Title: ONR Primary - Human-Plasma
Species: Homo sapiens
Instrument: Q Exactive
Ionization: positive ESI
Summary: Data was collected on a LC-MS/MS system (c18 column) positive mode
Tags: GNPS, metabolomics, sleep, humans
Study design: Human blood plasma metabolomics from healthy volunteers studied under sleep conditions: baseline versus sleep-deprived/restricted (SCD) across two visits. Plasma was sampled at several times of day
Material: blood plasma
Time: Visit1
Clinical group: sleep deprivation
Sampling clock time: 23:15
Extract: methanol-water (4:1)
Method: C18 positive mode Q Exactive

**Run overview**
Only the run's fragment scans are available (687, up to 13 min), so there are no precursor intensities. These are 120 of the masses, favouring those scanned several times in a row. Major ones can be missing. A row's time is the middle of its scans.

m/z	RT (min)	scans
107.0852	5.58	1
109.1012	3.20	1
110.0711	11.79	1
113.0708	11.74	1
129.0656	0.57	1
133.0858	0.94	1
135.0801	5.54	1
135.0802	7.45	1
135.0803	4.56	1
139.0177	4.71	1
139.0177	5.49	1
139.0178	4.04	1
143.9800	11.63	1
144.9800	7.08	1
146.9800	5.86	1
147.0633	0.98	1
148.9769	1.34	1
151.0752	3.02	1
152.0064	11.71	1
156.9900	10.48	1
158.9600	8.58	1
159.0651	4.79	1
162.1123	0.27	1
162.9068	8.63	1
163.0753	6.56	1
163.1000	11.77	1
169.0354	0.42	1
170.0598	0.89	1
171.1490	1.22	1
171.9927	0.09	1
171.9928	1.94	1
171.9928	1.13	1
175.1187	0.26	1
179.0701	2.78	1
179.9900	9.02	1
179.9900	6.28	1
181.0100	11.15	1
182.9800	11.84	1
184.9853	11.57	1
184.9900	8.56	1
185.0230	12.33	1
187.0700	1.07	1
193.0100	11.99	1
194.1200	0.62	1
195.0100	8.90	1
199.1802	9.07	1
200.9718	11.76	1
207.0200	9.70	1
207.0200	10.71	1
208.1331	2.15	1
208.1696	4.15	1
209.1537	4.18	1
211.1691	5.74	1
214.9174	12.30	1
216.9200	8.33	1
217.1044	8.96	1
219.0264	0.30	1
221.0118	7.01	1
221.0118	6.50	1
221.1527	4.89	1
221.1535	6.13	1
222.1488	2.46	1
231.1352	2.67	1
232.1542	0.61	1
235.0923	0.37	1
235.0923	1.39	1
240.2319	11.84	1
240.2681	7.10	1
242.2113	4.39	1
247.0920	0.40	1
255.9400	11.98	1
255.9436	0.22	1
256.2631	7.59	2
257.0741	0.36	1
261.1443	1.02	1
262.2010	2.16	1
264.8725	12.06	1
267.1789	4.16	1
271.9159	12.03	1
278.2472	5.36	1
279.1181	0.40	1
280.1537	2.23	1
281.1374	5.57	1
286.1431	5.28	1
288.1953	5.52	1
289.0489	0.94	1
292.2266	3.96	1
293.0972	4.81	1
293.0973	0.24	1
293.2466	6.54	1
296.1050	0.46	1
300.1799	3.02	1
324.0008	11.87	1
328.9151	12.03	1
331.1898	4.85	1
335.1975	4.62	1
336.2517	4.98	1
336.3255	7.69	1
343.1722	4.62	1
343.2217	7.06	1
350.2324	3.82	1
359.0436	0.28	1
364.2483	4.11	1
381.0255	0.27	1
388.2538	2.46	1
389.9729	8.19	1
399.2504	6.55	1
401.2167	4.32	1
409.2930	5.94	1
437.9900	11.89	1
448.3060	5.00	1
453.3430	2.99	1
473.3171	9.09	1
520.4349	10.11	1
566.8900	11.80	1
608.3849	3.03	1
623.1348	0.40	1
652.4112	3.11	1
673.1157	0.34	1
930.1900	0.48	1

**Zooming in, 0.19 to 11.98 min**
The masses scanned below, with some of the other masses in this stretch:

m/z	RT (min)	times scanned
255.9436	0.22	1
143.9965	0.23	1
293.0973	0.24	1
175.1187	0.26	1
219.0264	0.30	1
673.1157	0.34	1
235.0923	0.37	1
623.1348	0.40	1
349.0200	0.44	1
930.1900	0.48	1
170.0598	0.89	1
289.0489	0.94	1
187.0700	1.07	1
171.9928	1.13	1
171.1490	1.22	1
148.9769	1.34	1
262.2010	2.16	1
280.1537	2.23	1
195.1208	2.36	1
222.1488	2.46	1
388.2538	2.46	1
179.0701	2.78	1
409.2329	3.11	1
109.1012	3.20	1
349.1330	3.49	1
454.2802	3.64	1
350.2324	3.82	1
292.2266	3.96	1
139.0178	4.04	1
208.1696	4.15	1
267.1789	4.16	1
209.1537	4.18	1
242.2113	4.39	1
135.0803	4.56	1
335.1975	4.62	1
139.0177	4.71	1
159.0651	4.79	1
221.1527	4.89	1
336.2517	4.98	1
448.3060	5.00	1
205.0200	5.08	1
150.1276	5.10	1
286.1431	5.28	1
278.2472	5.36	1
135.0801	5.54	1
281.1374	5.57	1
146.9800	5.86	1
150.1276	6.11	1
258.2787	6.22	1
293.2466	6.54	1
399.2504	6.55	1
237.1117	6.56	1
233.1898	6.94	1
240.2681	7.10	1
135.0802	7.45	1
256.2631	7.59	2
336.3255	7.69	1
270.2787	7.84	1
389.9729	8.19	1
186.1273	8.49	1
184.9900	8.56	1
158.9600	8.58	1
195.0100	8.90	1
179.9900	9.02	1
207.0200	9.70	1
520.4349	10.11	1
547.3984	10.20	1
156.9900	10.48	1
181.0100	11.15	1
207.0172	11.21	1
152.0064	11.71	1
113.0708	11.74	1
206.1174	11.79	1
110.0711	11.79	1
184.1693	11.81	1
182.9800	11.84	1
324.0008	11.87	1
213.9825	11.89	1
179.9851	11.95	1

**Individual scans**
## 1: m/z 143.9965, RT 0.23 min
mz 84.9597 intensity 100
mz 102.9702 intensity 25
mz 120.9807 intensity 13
Likely calcium adduct ion: CaC4H5N2Na+. Confidence 0.80.

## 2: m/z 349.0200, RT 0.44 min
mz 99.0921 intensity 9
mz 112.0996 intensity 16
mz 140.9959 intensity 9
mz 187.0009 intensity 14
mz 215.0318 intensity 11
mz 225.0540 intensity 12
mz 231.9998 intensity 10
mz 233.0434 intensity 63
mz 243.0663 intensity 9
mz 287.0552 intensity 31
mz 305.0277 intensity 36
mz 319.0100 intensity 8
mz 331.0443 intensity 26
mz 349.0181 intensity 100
Precursor loses CH2O to 319.0100. By mass alone: 99.0921 C5H11N2+.

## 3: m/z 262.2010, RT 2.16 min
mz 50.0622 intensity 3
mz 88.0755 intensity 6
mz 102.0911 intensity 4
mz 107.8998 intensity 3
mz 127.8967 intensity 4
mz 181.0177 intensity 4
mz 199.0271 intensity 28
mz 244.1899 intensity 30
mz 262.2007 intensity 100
Best ion formula, uncertain: C13H28NO4+. Confidence 0.79.
Chance of each structure for C13H27NO4 [M+H]+:
  2-heptyl-2-(hydroxymethyl)piperidine-3,4,5-triol, CCCCCCCC1(CO)NCC(O)C(O)C1O (11%)
  CCCCCCCC(O)C1NC(CO)C(O)C1O (6%)
  2-heptyl-6-(hydroxymethyl)piperidine-3,4,5-triol, CCCCCCCC1NC(CO)C(O)C(O)C1O (5%)
  not listed (78%)
Assigned peaks:
  88.0755 C4H10NO+
  102.0911 C5H12NO+
  244.1899 C13H26NO3+ loss of H2O
  262.2007 C13H28NO4+ (precursor)

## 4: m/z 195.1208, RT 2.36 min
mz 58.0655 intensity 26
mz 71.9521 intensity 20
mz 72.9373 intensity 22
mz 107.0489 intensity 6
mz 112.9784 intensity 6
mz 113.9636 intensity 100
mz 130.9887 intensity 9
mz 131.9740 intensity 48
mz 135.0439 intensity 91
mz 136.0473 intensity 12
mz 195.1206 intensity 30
Ion formula C11H16NO2+; adduct and structure open. What was isolated is the M+1 isotope of that ion.

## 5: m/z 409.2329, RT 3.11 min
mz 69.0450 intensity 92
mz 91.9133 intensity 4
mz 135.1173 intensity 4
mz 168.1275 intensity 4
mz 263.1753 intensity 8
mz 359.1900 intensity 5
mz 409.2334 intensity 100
By mass alone: 69.0450 C3H5N2+. Formula candidates: C21H33N2O6+, score 0.23.

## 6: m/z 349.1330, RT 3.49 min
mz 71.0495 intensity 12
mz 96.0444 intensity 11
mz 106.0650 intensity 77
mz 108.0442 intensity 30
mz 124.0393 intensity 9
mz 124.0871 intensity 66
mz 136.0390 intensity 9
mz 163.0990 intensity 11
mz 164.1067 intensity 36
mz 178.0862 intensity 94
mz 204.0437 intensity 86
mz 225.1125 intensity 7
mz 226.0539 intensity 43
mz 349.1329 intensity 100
Tentatively Cc1cc(C)nc(NS(=O)(=O)c2ccc(NC(=O)C(C)C)cc2)n1 or a related isomer (C16H20N4O3S, [M+H]+). Confidence 0.51. Likely class: Benzene and substituted derivatives.
Assigned peaks:
  71.0495 C4H7O+
  96.0444 C5H6NO+
  106.0650 C7H8N+
  108.0442 C6H6NO+
  124.0393 C6H6NO2+
  124.0871 C6H10N3+
  136.0390 C7H6NO2+
  163.0990 C10H13NO+•
  164.1067 C10H14NO+
  178.0862 C10H12NO2+
  225.1125 C13H13N4+
  226.0539 C10H12NO3S+
  349.1329 C16H21N4O3S+ (precursor)

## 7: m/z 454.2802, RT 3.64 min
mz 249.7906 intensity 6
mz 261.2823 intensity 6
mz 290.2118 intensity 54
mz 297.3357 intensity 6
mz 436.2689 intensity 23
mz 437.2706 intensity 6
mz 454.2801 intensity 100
Best ion formula, uncertain: C24H40NO7+. This scan alone may not settle the call. Confidence 0.87.
Assigned peaks:
  290.2118 C18H28NO2+
  436.2689 C24H38NO6+ loss of H2O
  454.2801 C24H40NO7+ (precursor)

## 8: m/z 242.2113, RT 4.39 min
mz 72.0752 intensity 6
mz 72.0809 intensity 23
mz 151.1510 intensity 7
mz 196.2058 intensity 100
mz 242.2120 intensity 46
Likely formula C14H27NO2 ([M+H]+, ion C14H28NO2+). Confidence 0.86. Likely class: Carboxylic acids and derivatives.
Assigned peaks:
  72.0809 C4H10N+
  196.2058 C13H26N+ loss of CH2O2
  242.2120 C14H28NO2+ (precursor)

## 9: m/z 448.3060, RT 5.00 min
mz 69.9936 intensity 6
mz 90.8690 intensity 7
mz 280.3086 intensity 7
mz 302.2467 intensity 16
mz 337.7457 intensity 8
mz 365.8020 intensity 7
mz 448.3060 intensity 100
Best ion formula, uncertain: C26H42NO5+.

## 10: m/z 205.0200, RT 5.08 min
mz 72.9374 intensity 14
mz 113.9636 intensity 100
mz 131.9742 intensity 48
Likely inorganic or metal-containing ion. Confidence 0.80.

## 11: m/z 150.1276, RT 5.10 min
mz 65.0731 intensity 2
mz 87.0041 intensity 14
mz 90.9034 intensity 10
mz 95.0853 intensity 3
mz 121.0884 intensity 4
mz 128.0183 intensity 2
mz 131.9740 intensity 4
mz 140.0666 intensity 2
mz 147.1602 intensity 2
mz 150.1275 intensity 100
Ion formula C10H16N+; adduct and structure open.

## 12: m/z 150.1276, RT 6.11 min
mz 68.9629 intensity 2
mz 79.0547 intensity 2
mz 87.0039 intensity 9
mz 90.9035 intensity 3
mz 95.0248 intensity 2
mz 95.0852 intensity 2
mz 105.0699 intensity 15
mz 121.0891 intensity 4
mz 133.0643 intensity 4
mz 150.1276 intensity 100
Ion formula C10H16N+; adduct and structure open. Confidence 0.99.
Assigned peaks:
  79.0547 C6H7+ loss of C4H9N
  95.0852 C7H11+ loss of C3H5N
  105.0699 C8H9+ loss of C2H7N
  121.0891 C8H11N+•
  150.1276 C10H16N+ (precursor)

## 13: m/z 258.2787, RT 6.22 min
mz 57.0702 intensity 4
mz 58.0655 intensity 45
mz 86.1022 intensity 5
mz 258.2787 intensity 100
Likely formula C16H35NO ([M+H]+, ion C16H36NO+). Confidence 0.72.
Assigned peaks:
  57.0702 C4H9+
  58.0655 C3H8N+
  258.2787 C16H36NO+ (precursor)

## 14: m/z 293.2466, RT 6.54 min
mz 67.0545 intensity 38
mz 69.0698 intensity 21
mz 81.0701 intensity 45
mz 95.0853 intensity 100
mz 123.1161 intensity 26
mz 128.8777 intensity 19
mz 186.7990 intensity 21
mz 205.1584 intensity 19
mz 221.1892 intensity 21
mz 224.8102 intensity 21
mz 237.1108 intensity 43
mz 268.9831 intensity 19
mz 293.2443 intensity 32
Ion formula C19H33O2+; adduct and structure open. Confidence 0.91.
Assigned peaks:
  67.0545 C5H7+
  69.0698 C5H9+
  81.0701 C6H9+
  95.0853 C7H11+
  123.1161 C9H15+
  205.1584 C14H21O+ loss of C5H12O
  221.1892 C15H25O+ loss of C4H8O
  293.2443 C19H33O2+ (precursor)

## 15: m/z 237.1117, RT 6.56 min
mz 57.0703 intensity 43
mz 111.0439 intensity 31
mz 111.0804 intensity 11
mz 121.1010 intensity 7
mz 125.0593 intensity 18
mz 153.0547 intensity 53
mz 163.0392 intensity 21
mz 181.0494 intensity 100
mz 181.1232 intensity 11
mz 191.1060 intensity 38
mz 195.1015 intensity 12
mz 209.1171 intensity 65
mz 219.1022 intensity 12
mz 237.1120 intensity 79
Ion formula C13H17O4+; adduct and structure open. Confidence 0.99.
Assigned peaks:
  57.0703 C4H9+
  111.0439 C6H7O2+
  111.0804 C7H11O+
  121.1010 C9H13+
  125.0593 C7H9O2+
  153.0547 C8H9O3+ loss of C5H8O
  163.0392 C9H7O3+ loss of C4H10O
  181.0494 C9H9O4+ loss of C4H8
  191.1060 C12H15O2+ loss of CH2O2
  195.1015 C11H15O3+ loss of C2H2O
  209.1171 C12H17O3+ loss of CO
  219.1022 C13H15O3+ loss of H2O
  237.1120 C13H17O4+ (precursor)

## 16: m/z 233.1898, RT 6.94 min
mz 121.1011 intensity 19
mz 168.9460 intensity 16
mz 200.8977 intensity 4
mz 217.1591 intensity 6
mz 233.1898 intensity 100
Ion formula C16H25O+; adduct and structure open. Confidence 0.97.
Chance of each structure for C16H24O [M+H]+:
  9-ethoxy-9-ethyltetracyclo[6.2.1.13,6.02,7]dodec-4-ene, CCOC1(CC)CC2CC1C1C3C=CC(C3)C21 (8%)
  CCC1C(CCO)C2CC1C1C3C=CC(C3)C21 (4%)
  not listed (88%)
Assigned peaks:
  121.1011 C9H13+
  217.1591 C15H21O+ loss of CH4
  233.1898 C16H25O+ (precursor)

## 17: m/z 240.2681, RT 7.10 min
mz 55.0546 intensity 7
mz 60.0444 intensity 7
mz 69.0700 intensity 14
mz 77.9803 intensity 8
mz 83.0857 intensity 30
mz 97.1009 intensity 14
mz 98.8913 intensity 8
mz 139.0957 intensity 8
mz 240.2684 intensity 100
Ion formula C16H34N+; adduct and structure open. Confidence 1.00.
Assigned peaks:
  55.0546 C4H7+
  69.0700 C5H9+
  83.0857 C6H11+
  97.1009 C7H13+
  240.2684 C16H34N+ (precursor)

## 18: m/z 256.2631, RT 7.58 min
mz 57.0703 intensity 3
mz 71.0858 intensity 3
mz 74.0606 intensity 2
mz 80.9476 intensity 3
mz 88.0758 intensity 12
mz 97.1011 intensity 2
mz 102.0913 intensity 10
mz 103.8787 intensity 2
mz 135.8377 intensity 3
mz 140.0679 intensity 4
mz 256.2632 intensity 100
Palmitamide, CCCCCCCCCCCCCCCC(N)=O or a close isomer (C16H33NO, [M+H]+). Confidence 0.90. Likely class: Fatty Acyls.
Assigned peaks:
  57.0703 C4H9+
  71.0858 C5H11+
  74.0606 C3H8NO+
  88.0758 C4H10NO+
  97.1011 C7H13+
  102.0913 C5H12NO+
  256.2632 C16H34NO+ (precursor)

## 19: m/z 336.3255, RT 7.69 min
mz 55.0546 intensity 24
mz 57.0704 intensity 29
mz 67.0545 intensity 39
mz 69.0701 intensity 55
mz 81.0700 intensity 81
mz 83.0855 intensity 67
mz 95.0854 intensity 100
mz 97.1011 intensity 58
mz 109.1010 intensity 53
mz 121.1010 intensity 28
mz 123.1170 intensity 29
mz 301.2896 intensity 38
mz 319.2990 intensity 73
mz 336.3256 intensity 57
Ion formula C22H42NO+; adduct and structure open. Confidence 0.99.
Assigned peaks:
  55.0546 C4H7+
  57.0704 C4H9+
  67.0545 C5H7+
  69.0701 C5H9+
  81.0700 C6H9+
  83.0855 C6H11+
  95.0854 C7H11+
  97.1011 C7H13+
  109.1010 C8H13+
  121.1010 C9H13+
  123.1170 C9H15+
  301.2896 C22H37+ loss of H2O + NH3
  319.2990 C22H39O+ loss of NH3
  336.3256 C22H42NO+ (precursor)

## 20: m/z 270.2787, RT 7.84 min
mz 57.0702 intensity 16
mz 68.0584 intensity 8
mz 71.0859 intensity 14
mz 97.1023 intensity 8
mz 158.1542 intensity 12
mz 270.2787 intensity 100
Likely formula C17H35NO ([M+H]+, ion C17H36NO+). Confidence 0.89.
Chance of each structure for C17H35NO [M+H]+:
  N-octylnonanamide, CCCCCCCCNC(=O)CCCCCCCC (23%)
  7-methyl-N-octyloctanamide, CCCCCCCCNC(=O)CCCCCC(C)C (4%)
  not listed (73%)
Assigned peaks:
  57.0702 C4H9+
  71.0859 C5H11+
  158.1542 C9H20NO+
  270.2787 C17H36NO+ (precursor)

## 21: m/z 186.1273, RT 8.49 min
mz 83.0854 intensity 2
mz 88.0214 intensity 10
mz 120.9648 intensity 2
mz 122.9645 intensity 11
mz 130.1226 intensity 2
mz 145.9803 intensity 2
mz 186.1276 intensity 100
Not annotated.

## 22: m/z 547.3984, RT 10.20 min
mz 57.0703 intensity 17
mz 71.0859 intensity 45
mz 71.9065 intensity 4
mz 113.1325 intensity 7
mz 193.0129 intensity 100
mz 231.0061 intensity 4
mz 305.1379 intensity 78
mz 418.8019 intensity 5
Ion formula C33H55O6+; adduct and structure open. Confidence 1.00.
Assigned peaks:
  57.0703 C4H9+
  71.0859 C5H11+
  113.1325 C8H17+
  193.0129 C9H5O5+
  305.1379 C17H21O5+

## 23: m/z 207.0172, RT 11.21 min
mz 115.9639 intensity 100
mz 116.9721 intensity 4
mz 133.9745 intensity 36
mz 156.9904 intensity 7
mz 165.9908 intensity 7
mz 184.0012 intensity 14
Likely inorganic or metal-containing ion. This scan alone may not settle the call. Confidence 0.78.

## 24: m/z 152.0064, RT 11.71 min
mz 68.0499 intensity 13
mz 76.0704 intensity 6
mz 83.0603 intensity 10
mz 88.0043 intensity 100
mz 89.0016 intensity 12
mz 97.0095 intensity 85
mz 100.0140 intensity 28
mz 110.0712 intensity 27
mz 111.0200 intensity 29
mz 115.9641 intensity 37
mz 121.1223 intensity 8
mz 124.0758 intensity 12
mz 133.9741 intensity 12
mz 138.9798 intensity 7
Not annotated.

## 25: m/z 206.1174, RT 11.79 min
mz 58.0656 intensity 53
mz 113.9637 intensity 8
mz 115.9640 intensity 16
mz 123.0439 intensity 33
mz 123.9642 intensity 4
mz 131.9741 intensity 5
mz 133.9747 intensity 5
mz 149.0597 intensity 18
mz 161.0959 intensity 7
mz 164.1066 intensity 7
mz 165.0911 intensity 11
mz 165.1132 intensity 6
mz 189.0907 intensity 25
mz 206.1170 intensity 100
Ion formula C12H16NO2+; adduct and structure open. Confidence 0.99.
Assigned peaks:
  58.0656 C3H8N+
  123.0439 C7H7O2+ loss of C5H9N
  149.0597 C9H9O2+ loss of C3H7N
  161.0959 C11H13O+ loss of CH3NO
  164.1066 C10H14NO+ loss of C2H2O
  165.0911 C10H13O2+ loss of C2H3N
  189.0907 C12H13O2+ loss of NH3
  206.1170 C12H16NO2+ (precursor)

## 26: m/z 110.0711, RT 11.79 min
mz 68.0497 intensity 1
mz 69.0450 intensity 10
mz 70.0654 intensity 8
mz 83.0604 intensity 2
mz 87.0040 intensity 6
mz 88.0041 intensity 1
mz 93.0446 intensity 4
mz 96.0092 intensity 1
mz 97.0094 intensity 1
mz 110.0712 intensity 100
Ion formula C5H8N3+; adduct and structure open. Confidence 1.00.
Assigned peaks:
  68.0497 C4H6N+ loss of CH2N2
  69.0450 C3H5N2+ loss of C2H3N
  70.0654 C4H8N+ loss of CN2
  83.0604 C4H7N2+ loss of HCN
  93.0446 C5H5N2+ loss of NH3
  110.0712 C5H8N3+ (precursor)

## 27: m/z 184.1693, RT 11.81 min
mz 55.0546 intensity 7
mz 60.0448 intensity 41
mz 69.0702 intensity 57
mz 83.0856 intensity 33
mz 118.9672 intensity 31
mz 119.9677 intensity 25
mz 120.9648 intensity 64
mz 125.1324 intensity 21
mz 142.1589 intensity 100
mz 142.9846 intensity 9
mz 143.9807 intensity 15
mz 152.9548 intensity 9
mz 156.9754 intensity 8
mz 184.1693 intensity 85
Ion formula C11H22NO+; adduct and structure open. This scan alone may not settle the call. Confidence 0.97.
Assigned peaks:
  55.0546 C4H7+
  60.0448 C2H6NO+
  69.0702 C5H9+
  83.0856 C6H11+
  125.1324 C9H17+ loss of C2H5NO
  142.1589 C9H20N+ loss of C2H2O
  184.1693 C11H22NO+ (precursor)

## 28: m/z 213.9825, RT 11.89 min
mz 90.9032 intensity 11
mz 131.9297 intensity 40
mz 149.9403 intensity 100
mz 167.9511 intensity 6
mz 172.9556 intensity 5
Likely inorganic or metal-containing ion. Confidence 0.80.

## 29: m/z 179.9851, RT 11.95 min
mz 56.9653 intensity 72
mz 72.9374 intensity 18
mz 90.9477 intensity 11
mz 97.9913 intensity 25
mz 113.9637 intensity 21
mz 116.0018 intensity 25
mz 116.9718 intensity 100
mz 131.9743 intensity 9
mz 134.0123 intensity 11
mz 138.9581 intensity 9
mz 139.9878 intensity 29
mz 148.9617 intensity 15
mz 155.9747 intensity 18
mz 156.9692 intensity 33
Likely inorganic or metal-containing ion. Confidence 0.80.

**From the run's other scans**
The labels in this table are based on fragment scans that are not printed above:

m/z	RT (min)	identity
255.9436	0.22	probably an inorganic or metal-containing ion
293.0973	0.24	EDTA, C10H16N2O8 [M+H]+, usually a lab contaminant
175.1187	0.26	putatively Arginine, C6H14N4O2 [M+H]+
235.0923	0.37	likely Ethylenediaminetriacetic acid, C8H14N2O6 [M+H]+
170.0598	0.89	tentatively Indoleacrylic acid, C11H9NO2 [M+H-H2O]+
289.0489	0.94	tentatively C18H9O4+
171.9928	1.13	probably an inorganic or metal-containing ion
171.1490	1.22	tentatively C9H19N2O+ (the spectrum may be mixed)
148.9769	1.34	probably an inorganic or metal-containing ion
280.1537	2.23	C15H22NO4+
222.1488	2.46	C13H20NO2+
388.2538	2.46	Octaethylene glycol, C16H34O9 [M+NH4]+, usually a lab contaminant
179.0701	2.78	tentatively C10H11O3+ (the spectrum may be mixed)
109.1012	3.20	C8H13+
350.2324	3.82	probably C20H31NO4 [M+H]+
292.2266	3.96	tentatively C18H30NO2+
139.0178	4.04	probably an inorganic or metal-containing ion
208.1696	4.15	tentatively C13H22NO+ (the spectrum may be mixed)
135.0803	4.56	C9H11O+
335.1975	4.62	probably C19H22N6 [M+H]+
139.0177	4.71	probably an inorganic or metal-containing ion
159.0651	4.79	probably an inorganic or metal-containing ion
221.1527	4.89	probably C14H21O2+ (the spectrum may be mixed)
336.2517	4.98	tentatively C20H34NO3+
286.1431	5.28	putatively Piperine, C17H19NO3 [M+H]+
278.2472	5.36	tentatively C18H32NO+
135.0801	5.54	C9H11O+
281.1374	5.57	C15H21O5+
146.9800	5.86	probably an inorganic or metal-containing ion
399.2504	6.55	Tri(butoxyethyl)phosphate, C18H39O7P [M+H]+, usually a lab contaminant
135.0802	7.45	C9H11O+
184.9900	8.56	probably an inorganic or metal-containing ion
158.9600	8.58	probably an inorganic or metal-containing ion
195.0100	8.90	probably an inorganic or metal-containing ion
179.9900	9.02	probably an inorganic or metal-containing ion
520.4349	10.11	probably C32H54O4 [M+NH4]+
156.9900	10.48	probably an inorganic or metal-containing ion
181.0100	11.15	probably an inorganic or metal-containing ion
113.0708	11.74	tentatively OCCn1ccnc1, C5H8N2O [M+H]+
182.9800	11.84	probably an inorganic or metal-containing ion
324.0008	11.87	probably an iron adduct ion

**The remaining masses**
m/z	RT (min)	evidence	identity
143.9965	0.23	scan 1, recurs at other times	probably a calcium adduct ion (perhaps background, or a peak's tail)
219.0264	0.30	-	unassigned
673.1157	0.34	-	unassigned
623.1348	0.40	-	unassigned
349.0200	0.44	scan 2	unassigned
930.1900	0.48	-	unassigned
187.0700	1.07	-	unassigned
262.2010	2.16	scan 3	tentatively C13H28NO4+
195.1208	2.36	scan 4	perhaps an isotope peak of C11H16NO2+
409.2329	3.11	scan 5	unassigned
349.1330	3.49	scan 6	tentatively Cc1cc(C)nc(NS(=O)(=O)c2ccc(NC(=O)C(C)C)cc2)n1 or an isomer, C16H20N4O3S [M+H]+
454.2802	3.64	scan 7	tentatively C24H40NO7+
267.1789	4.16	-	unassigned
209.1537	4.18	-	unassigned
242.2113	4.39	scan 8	probably C14H27NO2 [M+H]+
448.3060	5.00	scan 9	tentatively C26H42NO5+
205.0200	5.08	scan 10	probably an inorganic or metal-containing ion
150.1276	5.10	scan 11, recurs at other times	probably C10H16N+ (perhaps background, or a peak's tail)
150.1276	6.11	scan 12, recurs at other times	C10H16N+ (perhaps background, or a peak's tail)
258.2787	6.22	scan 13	probably C16H35NO [M+H]+
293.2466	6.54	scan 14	C19H33O2+
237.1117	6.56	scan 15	C13H17O4+
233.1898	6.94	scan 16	C16H25O+
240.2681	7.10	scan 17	C16H34N+
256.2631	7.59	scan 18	Palmitamide or an isomer, C16H33NO [M+H]+, usually a lab contaminant
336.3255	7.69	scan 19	C22H42NO+
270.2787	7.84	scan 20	probably C17H35NO [M+H]+
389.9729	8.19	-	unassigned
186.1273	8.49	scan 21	unassigned
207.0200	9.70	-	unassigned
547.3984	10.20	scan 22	C33H55O6+
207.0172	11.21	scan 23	probably an inorganic or metal-containing ion
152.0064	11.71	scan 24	unassigned
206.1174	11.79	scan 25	C12H16NO2+
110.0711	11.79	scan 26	C5H8N3+
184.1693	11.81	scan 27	probably C11H22NO+
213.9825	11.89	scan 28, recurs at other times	probably an inorganic or metal-containing ion (perhaps background, or a peak's tail)
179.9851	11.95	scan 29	probably an inorganic or metal-containing ion